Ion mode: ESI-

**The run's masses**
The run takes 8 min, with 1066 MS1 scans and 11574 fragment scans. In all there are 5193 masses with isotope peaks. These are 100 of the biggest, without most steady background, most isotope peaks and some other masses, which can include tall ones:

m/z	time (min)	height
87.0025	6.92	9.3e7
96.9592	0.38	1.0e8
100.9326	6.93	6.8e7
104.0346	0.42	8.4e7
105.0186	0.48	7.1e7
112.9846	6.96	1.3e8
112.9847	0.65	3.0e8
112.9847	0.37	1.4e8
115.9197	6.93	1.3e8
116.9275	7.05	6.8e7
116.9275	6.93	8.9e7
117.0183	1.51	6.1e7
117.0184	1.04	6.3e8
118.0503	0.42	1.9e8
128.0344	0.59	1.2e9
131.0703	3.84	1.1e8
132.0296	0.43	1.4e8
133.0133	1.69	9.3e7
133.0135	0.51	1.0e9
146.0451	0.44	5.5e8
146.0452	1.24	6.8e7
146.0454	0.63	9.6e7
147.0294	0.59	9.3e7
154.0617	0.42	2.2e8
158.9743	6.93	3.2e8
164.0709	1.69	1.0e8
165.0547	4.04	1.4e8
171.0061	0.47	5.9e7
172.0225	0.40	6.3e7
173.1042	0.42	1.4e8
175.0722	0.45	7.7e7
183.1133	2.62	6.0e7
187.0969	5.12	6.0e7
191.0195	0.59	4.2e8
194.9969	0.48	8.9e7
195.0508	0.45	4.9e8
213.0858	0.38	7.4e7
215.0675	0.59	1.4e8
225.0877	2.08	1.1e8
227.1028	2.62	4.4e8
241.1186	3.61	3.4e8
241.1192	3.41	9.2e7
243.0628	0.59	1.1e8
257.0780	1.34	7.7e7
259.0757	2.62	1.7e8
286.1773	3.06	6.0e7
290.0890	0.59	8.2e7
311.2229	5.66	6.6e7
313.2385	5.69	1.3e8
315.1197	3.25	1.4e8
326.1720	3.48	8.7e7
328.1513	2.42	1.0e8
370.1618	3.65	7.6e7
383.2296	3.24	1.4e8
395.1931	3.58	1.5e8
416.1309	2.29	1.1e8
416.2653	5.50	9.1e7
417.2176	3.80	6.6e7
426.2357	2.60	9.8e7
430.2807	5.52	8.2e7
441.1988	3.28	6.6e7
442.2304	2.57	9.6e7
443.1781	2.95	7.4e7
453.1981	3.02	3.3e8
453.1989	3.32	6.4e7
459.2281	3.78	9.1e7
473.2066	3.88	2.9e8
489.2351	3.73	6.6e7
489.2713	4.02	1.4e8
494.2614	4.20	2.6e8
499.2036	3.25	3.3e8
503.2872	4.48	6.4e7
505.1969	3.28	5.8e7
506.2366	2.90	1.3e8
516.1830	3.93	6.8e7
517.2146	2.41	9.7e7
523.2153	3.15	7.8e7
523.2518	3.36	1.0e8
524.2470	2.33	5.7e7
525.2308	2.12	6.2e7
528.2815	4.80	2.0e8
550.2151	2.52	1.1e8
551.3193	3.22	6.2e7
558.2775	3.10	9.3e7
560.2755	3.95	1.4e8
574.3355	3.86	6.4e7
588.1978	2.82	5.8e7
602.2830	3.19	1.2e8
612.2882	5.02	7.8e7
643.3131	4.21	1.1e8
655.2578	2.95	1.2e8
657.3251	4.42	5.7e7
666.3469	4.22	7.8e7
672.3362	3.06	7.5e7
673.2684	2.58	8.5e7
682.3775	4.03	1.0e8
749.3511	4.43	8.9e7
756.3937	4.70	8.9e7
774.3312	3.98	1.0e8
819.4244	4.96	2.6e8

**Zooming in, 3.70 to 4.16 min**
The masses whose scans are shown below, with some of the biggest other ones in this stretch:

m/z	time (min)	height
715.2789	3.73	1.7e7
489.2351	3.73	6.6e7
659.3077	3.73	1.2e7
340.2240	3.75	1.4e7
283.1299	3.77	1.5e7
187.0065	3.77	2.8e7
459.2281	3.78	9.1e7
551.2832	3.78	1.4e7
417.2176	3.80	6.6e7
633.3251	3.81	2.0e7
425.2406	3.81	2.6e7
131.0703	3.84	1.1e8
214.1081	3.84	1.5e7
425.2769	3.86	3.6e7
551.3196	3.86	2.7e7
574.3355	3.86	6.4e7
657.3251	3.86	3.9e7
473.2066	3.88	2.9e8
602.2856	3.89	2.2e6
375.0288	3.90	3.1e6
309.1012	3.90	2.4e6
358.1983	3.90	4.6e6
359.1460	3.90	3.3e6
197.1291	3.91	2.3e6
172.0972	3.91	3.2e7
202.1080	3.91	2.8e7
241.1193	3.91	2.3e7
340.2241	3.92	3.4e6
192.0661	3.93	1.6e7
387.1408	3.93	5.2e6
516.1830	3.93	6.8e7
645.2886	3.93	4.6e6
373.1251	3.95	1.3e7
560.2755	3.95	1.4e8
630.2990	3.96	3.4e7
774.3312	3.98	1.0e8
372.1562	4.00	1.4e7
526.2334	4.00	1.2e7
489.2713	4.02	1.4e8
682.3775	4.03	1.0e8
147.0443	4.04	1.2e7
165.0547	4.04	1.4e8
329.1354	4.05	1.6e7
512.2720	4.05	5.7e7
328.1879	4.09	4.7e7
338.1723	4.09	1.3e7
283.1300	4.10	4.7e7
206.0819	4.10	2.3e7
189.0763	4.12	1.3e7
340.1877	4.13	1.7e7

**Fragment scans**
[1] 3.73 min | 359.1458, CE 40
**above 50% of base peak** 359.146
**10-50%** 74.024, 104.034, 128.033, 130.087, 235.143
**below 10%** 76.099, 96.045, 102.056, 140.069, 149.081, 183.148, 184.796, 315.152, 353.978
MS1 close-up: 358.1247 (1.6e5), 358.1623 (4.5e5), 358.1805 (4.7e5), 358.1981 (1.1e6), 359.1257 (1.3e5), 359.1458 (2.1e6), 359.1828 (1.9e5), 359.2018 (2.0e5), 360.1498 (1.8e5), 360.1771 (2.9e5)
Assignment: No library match. Formula candidates: C15H23N2O8-, score 0.51. Assuming C15H23N2O8-: peaks explained: 315.152 C14H23N2O6-, 235.143 C13H19N2O2-, 183.148 C10H19N2O-, 149.081 C6H13O4-, 130.087 C6H12NO2-, 128.033 C5H6NO3-, 104.034 C3H6NO3-, 102.056 C4H8NO2-, 96.045 C5H6NO-, 74.024 C2H4NO2-. Mass differences fit CO2 to 315.152.

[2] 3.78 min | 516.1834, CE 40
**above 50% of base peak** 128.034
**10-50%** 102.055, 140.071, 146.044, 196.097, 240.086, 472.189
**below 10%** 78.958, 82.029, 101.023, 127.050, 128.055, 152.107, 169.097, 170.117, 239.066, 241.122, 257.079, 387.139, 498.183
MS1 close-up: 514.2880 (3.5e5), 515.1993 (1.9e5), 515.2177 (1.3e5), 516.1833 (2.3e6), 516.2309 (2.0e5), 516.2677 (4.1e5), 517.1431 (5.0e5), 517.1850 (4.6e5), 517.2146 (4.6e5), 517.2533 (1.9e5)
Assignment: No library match. No formula scored well. Mass differences fit CO2 to 472.189. By mass alone: 128.034 C5H6NO3-, 102.055 C4H8NO2-.

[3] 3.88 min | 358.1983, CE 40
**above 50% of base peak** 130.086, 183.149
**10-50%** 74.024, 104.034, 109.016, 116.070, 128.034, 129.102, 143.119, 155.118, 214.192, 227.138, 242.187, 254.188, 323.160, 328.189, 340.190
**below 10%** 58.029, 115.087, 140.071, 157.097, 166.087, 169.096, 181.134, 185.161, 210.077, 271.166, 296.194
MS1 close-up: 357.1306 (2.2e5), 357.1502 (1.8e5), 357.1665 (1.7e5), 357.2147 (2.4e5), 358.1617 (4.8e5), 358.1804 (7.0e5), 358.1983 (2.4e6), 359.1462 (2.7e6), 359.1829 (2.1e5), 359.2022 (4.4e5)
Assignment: Composition C16H28N3O6-; not identified further. Estimated probability 0.99.
Peak assignments: 58.029 C2H4NO-; 74.024 C2H4NO2-; 104.034 C3H6NO3-; 115.087 C5H11N2O-; 116.070 C5H10NO2-; 128.034 C5H6NO3-; 129.102 C6H13N2O-; 130.086 C6H12NO2-; 140.071 C7H10NO2-; 143.119 C7H15N2O-; 155.118 C8H15N2O-; 157.097 C7H13N2O2-; 166.087 C9H12NO2- loss of C7H16N2O4; 169.096 C8H13N2O2- loss of C8H15NO4; 181.134 C10H17N2O- loss of C6H11NO5; 183.149 C10H19N2O- loss of C6H9NO5; 210.077 C10H12NO4- loss of C6H16N2O2; 214.192 C11H24N3O- loss of C5H4O5; 227.138 C11H19N2O3- loss of C5H9NO3; 296.194 C15H26N3O3- loss of CH2O3; 323.160 C16H23N2O5- loss of H2O + NH3

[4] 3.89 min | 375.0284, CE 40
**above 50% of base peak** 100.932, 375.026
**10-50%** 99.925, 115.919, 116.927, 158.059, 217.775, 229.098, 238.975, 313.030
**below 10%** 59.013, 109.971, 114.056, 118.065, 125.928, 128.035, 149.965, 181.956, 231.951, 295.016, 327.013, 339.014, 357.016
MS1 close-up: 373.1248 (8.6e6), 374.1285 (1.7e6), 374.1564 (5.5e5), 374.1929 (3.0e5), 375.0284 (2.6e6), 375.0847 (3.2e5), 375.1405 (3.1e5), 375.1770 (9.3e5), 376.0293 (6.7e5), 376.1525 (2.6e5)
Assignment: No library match. No formula scored well. By mass alone: 118.065 C8H8N-, 114.056 C5H8NO2-, 59.013 C2H3O2-.

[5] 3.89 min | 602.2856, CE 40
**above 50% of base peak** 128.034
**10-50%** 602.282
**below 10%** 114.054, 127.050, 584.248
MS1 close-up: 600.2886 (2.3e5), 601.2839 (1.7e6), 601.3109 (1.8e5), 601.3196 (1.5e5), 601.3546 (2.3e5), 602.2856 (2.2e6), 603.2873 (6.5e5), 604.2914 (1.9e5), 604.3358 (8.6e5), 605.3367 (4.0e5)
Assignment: Ion C29H40N5O9-, likely [M-H]- of C29H41N5O9; structure open. Estimated probability 0.96.
Peak assignments: 114.054 C5H8NO2-; 127.050 C5H7N2O2-; 128.034 C5H6NO3-; 602.282 C29H40N5O9- precursor

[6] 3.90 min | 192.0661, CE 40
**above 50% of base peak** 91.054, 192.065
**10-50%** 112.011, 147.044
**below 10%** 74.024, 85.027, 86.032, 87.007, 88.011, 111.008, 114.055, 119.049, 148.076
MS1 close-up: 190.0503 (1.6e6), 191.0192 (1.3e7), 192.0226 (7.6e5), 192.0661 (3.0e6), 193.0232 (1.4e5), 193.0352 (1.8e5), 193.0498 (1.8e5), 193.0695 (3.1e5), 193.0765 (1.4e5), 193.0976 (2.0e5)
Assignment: Composition C10H10NO3-; not identified further. Estimated probability 1.00.
Peak assignments: 74.024 C2H4NO2- loss of C8H6O; 85.027 C4H5O2- loss of C6H5NO; 87.007 C3H3O3- loss of C7H7N; 91.054 C7H7- loss of C3H3NO3; 111.008 C5H3O3- loss of C5H7N; 119.049 C8H7O- loss of C2H3NO2; 147.044 C9H7O2- loss of CH3NO; 148.076 C9H10NO- loss of CO2; 192.065 C10H10NO3- precursor

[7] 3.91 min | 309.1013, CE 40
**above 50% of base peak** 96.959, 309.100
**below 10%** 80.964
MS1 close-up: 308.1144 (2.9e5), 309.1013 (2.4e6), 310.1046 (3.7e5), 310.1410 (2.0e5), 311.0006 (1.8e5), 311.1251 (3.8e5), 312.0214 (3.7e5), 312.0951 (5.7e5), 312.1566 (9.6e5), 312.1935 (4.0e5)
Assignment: Ion C12H21O7S-, likely [M-H]- of C12H22O7S; structure open. Estimated probability 0.89.
Peak assignments: 80.964 HO3S-; 96.959 HO4S-; 309.100 C12H21O7S- precursor

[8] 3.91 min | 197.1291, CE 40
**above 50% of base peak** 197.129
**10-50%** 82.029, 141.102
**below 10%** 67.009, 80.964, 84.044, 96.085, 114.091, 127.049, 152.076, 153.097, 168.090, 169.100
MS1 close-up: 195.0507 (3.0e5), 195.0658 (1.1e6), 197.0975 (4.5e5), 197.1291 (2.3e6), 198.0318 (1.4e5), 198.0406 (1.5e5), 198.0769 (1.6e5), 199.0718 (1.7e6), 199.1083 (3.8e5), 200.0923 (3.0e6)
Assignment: Composition C10H17N2O2-; not identified further. Estimated probability 1.00. Class: Carboxylic acids and derivatives. May be an in-source fragment.
Peak assignments: 82.029 C4H4NO- loss of C6H13NO; 84.044 C4H6NO- loss of C6H11NO; 114.091 C6H12NO- loss of C4H5NO; 141.102 C7H13N2O- loss of C3H4O; 197.129 C10H17N2O2- precursor

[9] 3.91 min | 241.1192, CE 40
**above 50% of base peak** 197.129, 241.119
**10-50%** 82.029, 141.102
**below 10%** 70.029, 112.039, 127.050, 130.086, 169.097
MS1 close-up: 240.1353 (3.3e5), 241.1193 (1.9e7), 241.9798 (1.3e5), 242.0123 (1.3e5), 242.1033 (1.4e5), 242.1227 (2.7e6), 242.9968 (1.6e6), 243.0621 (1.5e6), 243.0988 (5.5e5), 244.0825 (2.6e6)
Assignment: Composition C11H17N2O4-; not identified further. May be an in-source fragment. Estimated probability 1.00.
Peak assignments: 70.029 C3H4NO- loss of C8H13NO3; 82.029 C4H4NO- loss of C7H13NO3; 112.039 C5H6NO2- loss of C6H11NO2; 127.050 C5H7N2O2- loss of C6H10O2; 130.086 C6H12NO2- loss of C5H5NO2; 141.102 C7H13N2O- loss of C4H4O3; 169.097 C8H13N2O2- loss of C3H4O2; 197.129 C10H17N2O2- loss of CO2; 241.119 C11H17N2O4- precursor

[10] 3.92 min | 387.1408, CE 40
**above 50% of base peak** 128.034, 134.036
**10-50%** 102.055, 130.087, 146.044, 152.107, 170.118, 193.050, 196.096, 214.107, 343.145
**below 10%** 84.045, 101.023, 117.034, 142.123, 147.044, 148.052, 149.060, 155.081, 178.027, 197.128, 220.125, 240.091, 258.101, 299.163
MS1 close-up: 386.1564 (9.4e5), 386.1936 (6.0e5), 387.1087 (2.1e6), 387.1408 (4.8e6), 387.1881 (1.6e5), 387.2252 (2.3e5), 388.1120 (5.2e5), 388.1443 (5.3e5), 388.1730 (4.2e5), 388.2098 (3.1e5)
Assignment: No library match. Formula candidates: C16H23N2O9-, score 0.45. By mass alone: 170.118 C9H16NO2-, 128.034 C5H6NO3-, 102.055 C4H8NO2-.

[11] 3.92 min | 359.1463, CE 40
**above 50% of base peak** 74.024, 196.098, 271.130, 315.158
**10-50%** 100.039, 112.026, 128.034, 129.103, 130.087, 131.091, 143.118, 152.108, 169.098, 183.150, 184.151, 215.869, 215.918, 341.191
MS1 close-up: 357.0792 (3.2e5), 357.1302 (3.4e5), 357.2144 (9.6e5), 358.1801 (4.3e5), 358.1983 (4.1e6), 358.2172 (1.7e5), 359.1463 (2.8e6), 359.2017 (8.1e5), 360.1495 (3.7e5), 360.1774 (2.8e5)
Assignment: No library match. No formula scored well. By mass alone: 152.108 C9H14NO-, 130.087 C6H12NO2-, 128.034 C5H6NO3-, 100.039 C4H6NO2-, 74.024 C2H4NO2-. Possible markers: 74.024 (glycinate).

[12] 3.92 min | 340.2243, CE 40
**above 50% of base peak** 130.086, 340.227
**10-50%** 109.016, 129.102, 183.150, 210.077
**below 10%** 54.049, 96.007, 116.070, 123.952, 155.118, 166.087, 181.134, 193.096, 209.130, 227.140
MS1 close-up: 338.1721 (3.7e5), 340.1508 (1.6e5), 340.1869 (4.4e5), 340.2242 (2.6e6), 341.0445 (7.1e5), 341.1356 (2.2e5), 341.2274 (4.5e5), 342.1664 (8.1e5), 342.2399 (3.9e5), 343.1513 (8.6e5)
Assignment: Tentative: diprotin A (C17H31N3O4, [M-H]-), CCC(C)C(N)C(=O)N1CCCC1C(=O)NC(C(=O)O)C(C)CC, or a close isomer.
Peak assignments: 129.102 C6H13N2O-; 130.086 C6H12NO2-; 155.118 C8H15N2O- loss of C9H15NO3; 183.150 C10H19N2O- loss of C7H11NO3

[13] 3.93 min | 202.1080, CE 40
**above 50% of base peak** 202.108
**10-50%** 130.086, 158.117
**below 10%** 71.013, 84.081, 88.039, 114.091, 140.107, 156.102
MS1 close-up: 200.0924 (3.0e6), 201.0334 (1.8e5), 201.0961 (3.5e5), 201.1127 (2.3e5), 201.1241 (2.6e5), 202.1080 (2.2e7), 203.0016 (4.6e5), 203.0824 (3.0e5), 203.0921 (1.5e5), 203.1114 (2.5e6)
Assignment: Composition C9H16NO4-; not identified further. Estimated probability 1.00. Class: Carboxylic acids and derivatives.
Peak assignments: 71.013 C3H3O2- loss of C6H13NO2; 84.081 C5H10N- loss of C4H6O4; 88.039 C3H6NO2- loss of C6H10O2; 114.091 C6H12NO- loss of C3H4O3; 130.086 C6H12NO2- loss of C3H4O2; 140.107 C8H14NO- loss of CH2O3; 156.102 C8H14NO2- loss of CH2O2; 158.117 C8H16NO2- loss of CO2; 202.108 C9H16NO4- precursor

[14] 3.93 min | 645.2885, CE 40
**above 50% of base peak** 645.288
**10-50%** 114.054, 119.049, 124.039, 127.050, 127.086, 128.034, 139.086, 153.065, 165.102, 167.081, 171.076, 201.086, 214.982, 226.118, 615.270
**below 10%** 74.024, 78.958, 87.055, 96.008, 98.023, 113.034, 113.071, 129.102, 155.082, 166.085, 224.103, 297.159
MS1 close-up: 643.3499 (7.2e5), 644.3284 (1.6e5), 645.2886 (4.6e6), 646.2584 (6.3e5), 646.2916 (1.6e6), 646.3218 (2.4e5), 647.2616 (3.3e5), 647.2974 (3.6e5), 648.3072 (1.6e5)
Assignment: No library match. No formula scored well. Mass differences fit CH2O to 615.270. By mass alone: 128.034 C5H6NO3-, 113.071 C5H9N2O-, 96.008 C4H2NO2-, 87.055 C3H7N2O-, 74.024 C2H4NO2-. Possible markers: 74.024 (glycinate).

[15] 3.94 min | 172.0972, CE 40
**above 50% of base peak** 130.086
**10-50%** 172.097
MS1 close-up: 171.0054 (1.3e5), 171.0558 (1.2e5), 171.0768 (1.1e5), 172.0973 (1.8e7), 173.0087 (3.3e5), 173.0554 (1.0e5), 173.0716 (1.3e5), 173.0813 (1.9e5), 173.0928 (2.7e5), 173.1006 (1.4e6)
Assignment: Tentatively N-acetyl-l-leucine, CC(=O)NC(CC(C)C)C(=O)O or a related isomer (C8H15NO3, [M-H]-). Estimated probability 0.52. Class: Carboxylic acids and derivatives.
Peak assignments: 130.086 C6H12NO2- loss of C2H2O; 172.097 C8H14NO3- precursor

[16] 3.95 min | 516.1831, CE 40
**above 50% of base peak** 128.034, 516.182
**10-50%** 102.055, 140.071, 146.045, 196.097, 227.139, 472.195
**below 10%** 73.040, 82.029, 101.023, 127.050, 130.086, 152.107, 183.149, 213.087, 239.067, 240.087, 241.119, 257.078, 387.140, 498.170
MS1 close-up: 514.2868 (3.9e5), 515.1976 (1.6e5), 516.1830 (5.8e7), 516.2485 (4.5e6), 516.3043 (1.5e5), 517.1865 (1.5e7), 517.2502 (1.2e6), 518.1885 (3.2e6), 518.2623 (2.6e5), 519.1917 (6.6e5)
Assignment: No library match. Formula candidates: C22H26N7O8-, score 0.26. By mass alone: 128.034 C5H6NO3-, 102.055 C4H8NO2-, 101.023 C4H5O3-, 73.040 C2H5N2O-.

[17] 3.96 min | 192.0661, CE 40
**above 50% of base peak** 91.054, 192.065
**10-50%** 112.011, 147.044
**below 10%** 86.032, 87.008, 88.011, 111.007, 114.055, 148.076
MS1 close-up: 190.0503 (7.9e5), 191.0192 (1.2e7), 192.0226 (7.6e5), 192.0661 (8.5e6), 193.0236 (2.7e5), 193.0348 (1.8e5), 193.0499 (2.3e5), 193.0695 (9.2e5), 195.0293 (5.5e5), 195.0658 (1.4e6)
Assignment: Tentatively N-Formyl-phenylalanine, O=CNC(Cc1ccccc1)C(=O)O (C10H11NO3, [M-H]-). Estimated probability 0.61.
Ranked candidates for C10H11NO3 [M-H]-: N-Formyl-phenylalanine, O=CNC(Cc1ccccc1)C(=O)O 61%; (1-formamido-2-phenylethyl) formate, O=CNC(Cc1ccccc1)OC=O 7%; none of these 32%
Peak assignments: 87.008 C3H3O3- loss of C7H7N; 91.054 C7H7- loss of C3H3NO3; 111.007 C5H3O3- loss of C5H7N; 147.044 C9H7O2- loss of CH3NO; 148.076 C9H10NO- loss of CO2; 192.065 C10H10NO3- precursor

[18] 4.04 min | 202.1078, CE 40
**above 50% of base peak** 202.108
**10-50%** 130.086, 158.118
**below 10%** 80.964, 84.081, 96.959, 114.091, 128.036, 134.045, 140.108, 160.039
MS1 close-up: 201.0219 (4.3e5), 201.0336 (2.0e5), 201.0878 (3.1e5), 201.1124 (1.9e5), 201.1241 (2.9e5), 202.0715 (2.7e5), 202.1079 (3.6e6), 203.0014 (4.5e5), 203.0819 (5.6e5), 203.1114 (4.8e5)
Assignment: Composition C9H16NO4-; not identified further. Estimated probability 1.00.
Peak assignments: 84.081 C5H10N- loss of C4H6O4; 114.091 C6H12NO- loss of C3H4O3; 130.086 C6H12NO2- loss of C3H4O2; 134.045 C4H8NO4- loss of C5H8; 140.108 C8H14NO- loss of CH2O3; 158.118 C8H16NO2- loss of CO2; 202.108 C9H16NO4- precursor

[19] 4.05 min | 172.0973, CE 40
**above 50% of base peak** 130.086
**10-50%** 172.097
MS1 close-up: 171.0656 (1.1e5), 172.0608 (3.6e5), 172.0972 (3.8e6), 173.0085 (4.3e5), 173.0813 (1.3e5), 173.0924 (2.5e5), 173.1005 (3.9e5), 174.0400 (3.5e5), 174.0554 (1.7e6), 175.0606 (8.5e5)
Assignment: Composition C8H14NO3-; not identified further. Estimated probability 1.00. Class: Carboxylic acids and derivatives.
Peak assignments: 130.086 C6H12NO2- loss of C2H2O; 172.097 C8H14NO3- precursor

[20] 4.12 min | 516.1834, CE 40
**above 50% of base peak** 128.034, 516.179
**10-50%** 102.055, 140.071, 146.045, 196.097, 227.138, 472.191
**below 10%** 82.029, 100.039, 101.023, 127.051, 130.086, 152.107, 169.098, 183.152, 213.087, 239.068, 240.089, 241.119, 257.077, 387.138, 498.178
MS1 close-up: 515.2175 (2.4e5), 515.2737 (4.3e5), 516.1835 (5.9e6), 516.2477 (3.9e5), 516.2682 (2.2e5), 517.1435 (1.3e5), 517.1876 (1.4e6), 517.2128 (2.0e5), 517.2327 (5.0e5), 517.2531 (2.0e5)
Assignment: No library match. No formula scored well. Mass differences fit CO2 to 472.191. By mass alone: 140.071 C7H10NO2-, 128.034 C5H6NO3-, 102.055 C4H8NO2-, 101.023 C4H5O3-.

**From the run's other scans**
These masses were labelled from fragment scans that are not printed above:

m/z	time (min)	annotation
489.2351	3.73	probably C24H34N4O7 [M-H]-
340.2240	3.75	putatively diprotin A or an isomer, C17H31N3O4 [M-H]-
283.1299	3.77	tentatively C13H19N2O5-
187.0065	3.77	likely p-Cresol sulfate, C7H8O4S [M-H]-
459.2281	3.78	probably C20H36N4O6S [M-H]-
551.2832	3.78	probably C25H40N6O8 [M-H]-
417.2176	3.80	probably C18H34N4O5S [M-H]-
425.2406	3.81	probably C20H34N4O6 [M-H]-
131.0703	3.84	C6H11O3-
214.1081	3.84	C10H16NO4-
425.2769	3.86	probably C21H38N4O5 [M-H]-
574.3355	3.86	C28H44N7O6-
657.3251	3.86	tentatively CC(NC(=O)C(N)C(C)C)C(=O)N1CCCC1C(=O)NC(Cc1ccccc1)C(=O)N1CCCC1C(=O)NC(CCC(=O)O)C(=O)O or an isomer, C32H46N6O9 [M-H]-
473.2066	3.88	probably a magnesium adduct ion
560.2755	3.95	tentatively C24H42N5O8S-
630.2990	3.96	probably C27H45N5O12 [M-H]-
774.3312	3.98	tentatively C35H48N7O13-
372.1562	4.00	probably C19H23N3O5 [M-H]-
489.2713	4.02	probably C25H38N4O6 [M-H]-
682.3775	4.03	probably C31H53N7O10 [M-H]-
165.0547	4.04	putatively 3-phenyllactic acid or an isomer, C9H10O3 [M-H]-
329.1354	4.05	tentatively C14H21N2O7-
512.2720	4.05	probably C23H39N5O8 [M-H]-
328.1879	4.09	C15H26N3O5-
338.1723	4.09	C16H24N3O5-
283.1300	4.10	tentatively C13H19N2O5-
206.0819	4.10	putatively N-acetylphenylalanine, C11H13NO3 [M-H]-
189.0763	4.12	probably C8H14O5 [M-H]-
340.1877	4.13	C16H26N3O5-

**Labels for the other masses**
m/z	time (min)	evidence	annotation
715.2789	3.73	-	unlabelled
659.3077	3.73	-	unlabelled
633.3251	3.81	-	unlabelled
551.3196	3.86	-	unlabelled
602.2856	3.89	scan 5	probably C29H41N5O9 [M-H]-
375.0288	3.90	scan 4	unlabelled
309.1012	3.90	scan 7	probably C12H22O7S [M-H]-
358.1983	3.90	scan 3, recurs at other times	C16H28N3O6- (perhaps background, or a peak's tail)
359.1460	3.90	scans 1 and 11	unlabelled
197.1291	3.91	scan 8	C10H17N2O2-
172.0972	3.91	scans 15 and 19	tentatively N-acetyl-l-leucine or an isomer, C8H15NO3 [M-H]-
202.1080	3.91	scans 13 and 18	C9H16NO4-
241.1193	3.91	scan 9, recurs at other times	C11H17N2O4- (perhaps background, or a peak's tail)
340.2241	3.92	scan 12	tentatively diprotin A or an isomer, C17H31N3O4 [M-H]-
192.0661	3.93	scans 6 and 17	tentatively N-Formyl-phenylalanine, C10H11NO3 [M-H]-
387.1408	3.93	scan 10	unlabelled
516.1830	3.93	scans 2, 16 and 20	unlabelled
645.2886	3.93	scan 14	unlabelled
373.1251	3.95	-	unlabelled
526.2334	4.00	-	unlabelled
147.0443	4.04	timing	probably [M-H-H2O]- of the molecule that gives 165.0547 (putatively 3-phenyllactic acid or an isomer)

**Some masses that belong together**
- At 4.04 min, 2 masses probably come from one molecule, putatively 3-phenyllactic acid or an isomer (C9H10O3): 165.0547 [M-H]- and 147.0443 [M-H-H2O]-.